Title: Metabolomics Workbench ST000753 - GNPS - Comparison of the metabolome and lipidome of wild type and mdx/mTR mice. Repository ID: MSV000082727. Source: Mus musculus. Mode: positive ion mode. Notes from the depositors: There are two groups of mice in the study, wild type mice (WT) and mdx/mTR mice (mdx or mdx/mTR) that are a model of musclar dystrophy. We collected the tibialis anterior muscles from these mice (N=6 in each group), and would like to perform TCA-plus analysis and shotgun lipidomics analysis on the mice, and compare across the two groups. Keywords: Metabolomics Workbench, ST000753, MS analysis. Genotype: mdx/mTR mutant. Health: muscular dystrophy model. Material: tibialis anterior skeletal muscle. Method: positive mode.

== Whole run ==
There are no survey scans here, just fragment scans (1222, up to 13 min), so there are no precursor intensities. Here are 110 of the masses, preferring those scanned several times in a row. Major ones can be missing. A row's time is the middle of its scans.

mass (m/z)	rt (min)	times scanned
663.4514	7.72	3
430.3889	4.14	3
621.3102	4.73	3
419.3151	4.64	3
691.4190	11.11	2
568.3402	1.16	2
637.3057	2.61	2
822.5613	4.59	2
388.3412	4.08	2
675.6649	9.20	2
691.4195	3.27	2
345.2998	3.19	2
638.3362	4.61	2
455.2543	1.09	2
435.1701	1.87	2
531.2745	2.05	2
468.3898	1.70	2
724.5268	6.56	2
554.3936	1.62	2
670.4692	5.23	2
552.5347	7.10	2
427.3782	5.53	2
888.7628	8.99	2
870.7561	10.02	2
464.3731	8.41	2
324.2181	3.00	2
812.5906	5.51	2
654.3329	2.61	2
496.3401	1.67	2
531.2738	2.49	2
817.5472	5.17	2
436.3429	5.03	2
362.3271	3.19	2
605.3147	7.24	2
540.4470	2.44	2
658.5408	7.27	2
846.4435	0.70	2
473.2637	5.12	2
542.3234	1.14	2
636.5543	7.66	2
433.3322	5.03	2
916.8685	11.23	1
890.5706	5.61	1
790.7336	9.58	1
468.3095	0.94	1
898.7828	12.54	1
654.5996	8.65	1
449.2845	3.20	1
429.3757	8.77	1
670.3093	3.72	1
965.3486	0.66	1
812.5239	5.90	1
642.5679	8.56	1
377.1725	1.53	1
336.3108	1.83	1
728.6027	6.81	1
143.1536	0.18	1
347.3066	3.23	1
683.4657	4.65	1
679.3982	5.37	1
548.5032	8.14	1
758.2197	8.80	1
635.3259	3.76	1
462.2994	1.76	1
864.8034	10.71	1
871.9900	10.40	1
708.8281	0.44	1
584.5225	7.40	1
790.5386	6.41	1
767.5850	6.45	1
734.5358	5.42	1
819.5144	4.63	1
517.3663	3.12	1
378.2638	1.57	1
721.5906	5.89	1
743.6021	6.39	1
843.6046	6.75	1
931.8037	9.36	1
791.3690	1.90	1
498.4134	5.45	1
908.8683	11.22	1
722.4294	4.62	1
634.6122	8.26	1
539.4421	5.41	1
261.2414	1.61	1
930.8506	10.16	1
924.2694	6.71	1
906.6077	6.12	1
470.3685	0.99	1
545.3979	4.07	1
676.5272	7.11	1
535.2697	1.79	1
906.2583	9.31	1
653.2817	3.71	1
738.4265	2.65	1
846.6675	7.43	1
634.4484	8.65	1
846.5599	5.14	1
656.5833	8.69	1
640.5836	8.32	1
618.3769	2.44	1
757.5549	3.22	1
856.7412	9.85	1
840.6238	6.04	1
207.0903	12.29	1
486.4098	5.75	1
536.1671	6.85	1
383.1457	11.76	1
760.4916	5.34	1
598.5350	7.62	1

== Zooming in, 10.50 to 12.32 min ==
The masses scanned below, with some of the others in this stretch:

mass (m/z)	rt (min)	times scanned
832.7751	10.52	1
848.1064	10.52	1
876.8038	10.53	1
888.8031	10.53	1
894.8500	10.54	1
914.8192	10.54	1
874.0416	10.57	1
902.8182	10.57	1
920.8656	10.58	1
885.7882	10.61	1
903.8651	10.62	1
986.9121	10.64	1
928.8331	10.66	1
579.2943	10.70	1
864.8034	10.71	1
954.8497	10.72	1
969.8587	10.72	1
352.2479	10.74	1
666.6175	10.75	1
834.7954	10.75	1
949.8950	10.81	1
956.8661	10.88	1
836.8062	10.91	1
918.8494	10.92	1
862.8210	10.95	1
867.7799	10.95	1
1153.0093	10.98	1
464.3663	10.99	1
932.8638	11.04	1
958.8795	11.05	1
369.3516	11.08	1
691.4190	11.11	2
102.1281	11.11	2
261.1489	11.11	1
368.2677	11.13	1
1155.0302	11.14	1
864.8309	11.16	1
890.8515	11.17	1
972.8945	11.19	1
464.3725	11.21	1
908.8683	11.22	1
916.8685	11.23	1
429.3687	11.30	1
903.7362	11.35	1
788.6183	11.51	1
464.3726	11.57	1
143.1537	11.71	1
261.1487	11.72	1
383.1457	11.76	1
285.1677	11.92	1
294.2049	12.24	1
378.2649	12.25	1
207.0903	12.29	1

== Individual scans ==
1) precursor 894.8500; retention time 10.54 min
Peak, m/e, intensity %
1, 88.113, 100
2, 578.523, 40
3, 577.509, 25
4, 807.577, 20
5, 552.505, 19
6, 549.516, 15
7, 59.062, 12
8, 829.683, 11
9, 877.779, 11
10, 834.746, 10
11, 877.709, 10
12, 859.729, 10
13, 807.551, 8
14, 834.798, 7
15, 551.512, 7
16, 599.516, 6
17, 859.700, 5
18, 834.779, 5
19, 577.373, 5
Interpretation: Composition C56H112NO6+; not identified further. A better scan would help confirm this.

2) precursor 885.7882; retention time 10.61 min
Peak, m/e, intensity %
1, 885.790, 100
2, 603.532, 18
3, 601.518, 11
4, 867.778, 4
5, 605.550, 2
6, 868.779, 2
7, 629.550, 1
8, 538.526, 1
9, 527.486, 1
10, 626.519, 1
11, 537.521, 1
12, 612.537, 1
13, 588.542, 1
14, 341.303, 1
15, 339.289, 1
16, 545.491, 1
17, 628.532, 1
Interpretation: Tentative composition C57H105O6+.
Peak formulas, by exact mass: 527.486 C36H63O2+ | 601.518 C39H69O4+ | 603.532 C39H71O4+ | 605.550 C39H73O4+ | 629.550 C41H73O4+ | 867.778 C57H103O5+ loss of H2O | 885.790 C57H105O6+ (precursor)

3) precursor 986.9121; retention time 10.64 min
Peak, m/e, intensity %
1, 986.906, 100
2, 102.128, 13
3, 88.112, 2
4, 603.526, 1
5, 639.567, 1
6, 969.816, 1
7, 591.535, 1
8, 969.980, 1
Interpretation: Tentative composition C63H120NO6+. (p = 0.79).
Peak formulas, by exact mass: 591.535 C38H71O4+ | 986.906 C63H120NO6+ (precursor)

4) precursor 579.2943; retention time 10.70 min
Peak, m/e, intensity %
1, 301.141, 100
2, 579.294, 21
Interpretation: Tentative composition C32H44NaO8+. A better scan would help confirm this. (p = 0.80).
Peak formulas, by exact mass: 301.141 C16H22NaO4+ | 579.294 C32H44NaO8+ (precursor)

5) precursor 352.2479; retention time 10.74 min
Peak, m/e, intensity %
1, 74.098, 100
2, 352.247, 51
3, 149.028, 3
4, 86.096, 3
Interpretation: Composition C20H34NO4+; not identified further. A better scan would help confirm this.

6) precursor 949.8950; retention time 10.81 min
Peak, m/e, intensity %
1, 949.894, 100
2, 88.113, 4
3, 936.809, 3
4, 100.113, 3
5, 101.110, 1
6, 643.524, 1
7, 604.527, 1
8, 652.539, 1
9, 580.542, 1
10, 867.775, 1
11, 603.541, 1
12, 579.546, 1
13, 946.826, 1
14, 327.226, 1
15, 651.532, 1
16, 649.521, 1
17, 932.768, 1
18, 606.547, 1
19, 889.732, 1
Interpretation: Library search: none. No formula scored well. By mass alone: 100.113 C6H14N+, 88.113 C5H14N+.

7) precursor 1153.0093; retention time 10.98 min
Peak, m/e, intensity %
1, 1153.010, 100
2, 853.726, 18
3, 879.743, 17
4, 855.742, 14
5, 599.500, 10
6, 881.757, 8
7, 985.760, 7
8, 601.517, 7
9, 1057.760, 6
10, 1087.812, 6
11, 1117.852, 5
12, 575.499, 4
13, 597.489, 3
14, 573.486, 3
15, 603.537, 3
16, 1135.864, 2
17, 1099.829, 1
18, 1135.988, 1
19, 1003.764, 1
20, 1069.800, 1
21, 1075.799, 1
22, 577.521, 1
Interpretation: Likely formula C73H130O8 ([M+NH4]+, ion C73H134NO8+).

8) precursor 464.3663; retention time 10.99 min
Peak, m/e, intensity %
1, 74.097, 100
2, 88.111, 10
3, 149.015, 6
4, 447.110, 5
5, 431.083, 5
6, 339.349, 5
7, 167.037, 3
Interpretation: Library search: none. No formula scored well. By mass alone: 88.111 C5H14N+, 74.097 C4H12N+.

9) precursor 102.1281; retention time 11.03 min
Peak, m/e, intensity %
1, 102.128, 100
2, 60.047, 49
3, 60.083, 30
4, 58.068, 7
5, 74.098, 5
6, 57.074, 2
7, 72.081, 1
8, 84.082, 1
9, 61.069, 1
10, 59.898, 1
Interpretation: Tentative composition C6H16N+.

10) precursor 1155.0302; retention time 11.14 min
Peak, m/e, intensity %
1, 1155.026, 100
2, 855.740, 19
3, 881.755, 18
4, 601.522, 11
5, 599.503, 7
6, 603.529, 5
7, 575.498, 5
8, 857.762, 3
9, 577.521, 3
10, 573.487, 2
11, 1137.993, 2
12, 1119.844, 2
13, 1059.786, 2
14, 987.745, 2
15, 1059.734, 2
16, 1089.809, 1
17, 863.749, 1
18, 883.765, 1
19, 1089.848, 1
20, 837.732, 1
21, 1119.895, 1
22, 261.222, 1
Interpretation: Likely formula C73H132O8 ([M+NH4]+, ion C73H136NO8+). (p = 0.97). Class: Glycerolipids.
Peak formulas, by exact mass: 261.222 C18H29O+ | 837.732 C55H97O5+ | 855.740 C55H99O6+ | 857.762 C55H101O6+ | 881.755 C57H101O6+ | 1137.993 C73H133O8+ loss of NH3 | 1155.026 C73H136NO8+ (precursor)
Structure candidates for C73H132O8 [M+NH4]+, most likely first: CCCCCC=CCC=CCCCCCCCC(=O)OCC(COC(=O)CCCCCCCC=CCC=CCCCCC)OC(=O)CCCCCCCC(CCCCCCCCC)OC(=O)CCCCCCCCCCCCCCC: 22% | CCCCCC=CCC=CCCCCCCCC(=O)OCC(COC(=O)CCCCCCCC=CCC=CCCCCC)OC(=O)CCCCCC(CCCCCCCCCCC)OC(=O)CCCCCCCCCCCCCCC: 18% | CCCCCC=CCC=CCCCCCCCC(=O)OCC(COC(=O)CCCCCCCC=CCC=CCCCCC)OC(=O)CCCC(CCCCCCCCCCCCC)OC(=O)CCCCCCCCCCCCCCC: 13% | something else: 47%

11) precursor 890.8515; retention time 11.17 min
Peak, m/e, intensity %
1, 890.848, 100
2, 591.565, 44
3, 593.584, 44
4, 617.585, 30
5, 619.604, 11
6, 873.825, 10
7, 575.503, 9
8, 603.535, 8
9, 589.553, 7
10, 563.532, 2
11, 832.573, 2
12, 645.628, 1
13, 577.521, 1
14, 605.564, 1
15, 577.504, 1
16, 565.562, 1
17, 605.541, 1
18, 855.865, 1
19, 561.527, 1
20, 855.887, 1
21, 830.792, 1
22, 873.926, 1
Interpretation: Composition C57H112NO5+; not identified further. (p = 0.99). Class: Glycerolipids.
Peak formulas, by exact mass: 589.553 C39H73O3+ | 593.584 C39H77O3+ | 617.585 C41H77O3+ | 619.604 C41H79O3+ | 873.825 C57H109O5+ loss of NH3 | 890.848 C57H112NO5+ (precursor)

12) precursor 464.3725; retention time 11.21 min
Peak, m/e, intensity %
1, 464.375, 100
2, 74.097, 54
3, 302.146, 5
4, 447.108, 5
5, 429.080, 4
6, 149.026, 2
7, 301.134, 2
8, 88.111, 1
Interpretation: Tentative composition C28H50NO4+. A better scan would help confirm this. (p = 0.70).
Peak formulas, by exact mass: 74.097 C4H12N+ | 464.375 C28H50NO4+ (precursor)

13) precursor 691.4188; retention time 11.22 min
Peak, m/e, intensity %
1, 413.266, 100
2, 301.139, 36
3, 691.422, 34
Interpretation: Tentative composition C40H60NaO8+. (p = 0.90).
Peak formulas, by exact mass: 301.139 C16H22NaO4+ | 691.422 C40H60NaO8+ (precursor)

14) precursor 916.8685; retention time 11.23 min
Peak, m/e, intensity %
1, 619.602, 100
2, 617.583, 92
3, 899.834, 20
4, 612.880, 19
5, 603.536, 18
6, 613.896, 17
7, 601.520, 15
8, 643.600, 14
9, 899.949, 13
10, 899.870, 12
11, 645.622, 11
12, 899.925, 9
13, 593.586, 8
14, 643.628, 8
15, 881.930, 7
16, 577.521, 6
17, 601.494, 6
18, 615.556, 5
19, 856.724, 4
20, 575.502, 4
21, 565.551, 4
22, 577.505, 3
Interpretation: Tentative composition C59H114NO5+.
Peak formulas, by exact mass: 577.521 C37H69O4+ | 593.586 C39H77O3+ | 603.536 C39H71O4+ | 617.583 C41H77O3+ | 619.602 C41H79O3+ | 643.600 C43H79O3+ | 645.622 C43H81O3+ | 899.870 C59H113NO4+•

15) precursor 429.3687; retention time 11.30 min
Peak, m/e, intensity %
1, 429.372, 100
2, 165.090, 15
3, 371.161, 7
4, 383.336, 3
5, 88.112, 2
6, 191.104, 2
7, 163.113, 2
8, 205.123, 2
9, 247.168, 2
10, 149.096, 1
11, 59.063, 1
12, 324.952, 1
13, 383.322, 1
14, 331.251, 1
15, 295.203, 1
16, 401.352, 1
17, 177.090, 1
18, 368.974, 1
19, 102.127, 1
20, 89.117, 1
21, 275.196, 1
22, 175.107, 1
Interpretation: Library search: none. No formula scored well. By mass alone: 102.127 C6H16N+, 88.112 C5H14N+.

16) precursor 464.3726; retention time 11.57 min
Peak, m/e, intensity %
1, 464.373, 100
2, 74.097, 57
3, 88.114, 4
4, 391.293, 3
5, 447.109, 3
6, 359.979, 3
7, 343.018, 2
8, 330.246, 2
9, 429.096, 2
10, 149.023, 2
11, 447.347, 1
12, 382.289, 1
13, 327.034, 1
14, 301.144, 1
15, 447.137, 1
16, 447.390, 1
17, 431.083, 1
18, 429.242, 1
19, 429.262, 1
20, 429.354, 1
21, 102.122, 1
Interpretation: Tentative composition C28H50NO4+. (p = 0.75). Class: Steroids and steroid derivatives. A better scan would help confirm this.
Peak formulas, by exact mass: 74.097 C4H12N+ | 464.373 C28H50NO4+ (precursor)

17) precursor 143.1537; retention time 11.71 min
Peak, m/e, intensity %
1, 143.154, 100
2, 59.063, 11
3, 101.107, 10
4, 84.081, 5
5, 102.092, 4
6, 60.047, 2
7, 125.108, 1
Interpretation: Likely formula C8H18N2 ([M+H]+, ion C8H19N2+).

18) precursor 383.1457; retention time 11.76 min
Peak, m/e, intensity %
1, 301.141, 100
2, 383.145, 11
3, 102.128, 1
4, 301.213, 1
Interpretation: Tentative composition C20H24NaO6+. (p = 0.55).
Peak formulas, by exact mass: 301.141 C16H22NaO4+ loss of C4H2O2 | 383.145 C20H24NaO6+ (precursor)

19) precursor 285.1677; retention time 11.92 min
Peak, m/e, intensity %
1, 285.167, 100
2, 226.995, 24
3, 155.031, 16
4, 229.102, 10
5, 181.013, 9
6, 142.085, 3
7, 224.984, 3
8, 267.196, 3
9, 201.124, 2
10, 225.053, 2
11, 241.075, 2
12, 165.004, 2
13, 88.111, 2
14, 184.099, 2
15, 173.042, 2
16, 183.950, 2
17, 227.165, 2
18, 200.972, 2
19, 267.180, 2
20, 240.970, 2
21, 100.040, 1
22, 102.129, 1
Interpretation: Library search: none. No formula scored well. By mass alone: 102.129 C6H16N+, 88.111 C5H14N+.

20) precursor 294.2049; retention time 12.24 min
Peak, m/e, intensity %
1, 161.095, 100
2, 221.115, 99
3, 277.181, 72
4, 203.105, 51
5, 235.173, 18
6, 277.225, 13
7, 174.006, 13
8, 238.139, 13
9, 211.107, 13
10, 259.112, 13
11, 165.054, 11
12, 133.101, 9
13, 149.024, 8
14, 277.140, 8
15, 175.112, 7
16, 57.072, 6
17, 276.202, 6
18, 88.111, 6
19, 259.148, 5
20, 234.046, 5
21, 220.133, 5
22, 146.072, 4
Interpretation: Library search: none. No formula scored well. By mass alone: 133.101 C10H13+, 88.111 C5H14N+.

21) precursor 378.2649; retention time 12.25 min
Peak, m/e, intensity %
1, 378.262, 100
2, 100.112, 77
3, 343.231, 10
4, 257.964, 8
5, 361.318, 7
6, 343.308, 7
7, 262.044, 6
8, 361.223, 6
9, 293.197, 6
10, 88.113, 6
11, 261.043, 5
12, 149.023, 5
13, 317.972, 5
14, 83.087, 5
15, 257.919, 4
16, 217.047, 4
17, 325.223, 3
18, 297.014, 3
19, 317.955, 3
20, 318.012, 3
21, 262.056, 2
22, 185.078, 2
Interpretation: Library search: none. Ranked ion formulas (unconfirmed): C22H36NO4+ 0.28. By mass alone: 100.112 C6H14N+, 88.113 C5H14N+.

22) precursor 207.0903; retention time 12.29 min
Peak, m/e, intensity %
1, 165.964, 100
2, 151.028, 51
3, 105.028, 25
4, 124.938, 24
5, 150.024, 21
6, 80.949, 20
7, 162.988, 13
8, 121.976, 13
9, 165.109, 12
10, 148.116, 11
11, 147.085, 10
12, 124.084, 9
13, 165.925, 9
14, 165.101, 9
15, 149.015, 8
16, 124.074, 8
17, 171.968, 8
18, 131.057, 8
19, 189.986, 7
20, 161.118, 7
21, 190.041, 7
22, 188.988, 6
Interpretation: Likely calcium adduct ion: CaC8H18NONa+. (p = 0.67)

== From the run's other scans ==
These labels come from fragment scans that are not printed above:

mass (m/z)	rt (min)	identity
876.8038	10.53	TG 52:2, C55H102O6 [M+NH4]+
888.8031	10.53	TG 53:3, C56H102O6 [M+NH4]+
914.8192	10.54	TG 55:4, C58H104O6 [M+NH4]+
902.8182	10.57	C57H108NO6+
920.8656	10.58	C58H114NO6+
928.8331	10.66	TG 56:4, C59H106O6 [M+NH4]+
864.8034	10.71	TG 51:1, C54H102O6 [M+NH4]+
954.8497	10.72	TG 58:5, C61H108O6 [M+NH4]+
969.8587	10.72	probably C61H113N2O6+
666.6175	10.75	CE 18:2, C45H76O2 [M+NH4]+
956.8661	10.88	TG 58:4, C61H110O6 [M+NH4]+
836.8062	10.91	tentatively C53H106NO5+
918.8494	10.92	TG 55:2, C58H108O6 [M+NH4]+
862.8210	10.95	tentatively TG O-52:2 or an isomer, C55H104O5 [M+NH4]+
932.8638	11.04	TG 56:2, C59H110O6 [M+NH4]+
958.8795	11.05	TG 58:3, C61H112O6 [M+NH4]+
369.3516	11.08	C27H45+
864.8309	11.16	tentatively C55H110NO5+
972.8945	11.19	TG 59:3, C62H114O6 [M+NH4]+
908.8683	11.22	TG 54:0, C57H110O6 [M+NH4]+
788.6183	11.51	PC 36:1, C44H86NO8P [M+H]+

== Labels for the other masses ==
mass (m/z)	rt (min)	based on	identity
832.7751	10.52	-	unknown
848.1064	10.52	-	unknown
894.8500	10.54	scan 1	probably C56H112NO6+
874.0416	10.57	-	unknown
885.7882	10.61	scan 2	tentatively C57H105O6+
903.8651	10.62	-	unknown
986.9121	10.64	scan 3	tentatively C63H120NO6+
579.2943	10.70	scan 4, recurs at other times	tentatively C32H44NaO8+ (perhaps background, or a peak's tail)
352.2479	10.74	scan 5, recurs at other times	probably C20H34NO4+ (perhaps background, or a peak's tail)
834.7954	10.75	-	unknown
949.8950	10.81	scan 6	unknown
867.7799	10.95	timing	probably [M+Na]+ of the molecule that gives 862.8210 (tentatively TG O-52:2 or an isomer)
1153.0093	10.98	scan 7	probably C73H130O8 [M+NH4]+
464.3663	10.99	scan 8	unknown
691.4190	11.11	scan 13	tentatively C40H60NaO8+
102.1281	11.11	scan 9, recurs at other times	tentatively C6H16N+ (perhaps background, or a peak's tail)
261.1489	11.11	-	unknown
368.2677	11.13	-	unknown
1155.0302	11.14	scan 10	probably C73H132O8 [M+NH4]+
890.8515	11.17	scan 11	C57H112NO5+
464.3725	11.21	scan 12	tentatively C28H50NO4+
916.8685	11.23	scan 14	tentatively C59H114NO5+
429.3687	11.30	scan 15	unknown
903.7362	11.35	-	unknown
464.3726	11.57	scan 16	tentatively C28H50NO4+
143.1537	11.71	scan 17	probably C8H18N2 [M+H]+
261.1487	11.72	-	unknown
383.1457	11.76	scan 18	tentatively C20H24NaO6+
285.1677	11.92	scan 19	unknown
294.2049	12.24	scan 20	unknown
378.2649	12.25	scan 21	unknown
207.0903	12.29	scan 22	probably a calcium adduct ion

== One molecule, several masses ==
- At 10.95 min, 2 masses probably come from one molecule, tentatively TG O-52:2 or an isomer (C55H104O5): 862.8210 [M+NH4]+ and 867.7799 [M+Na]+.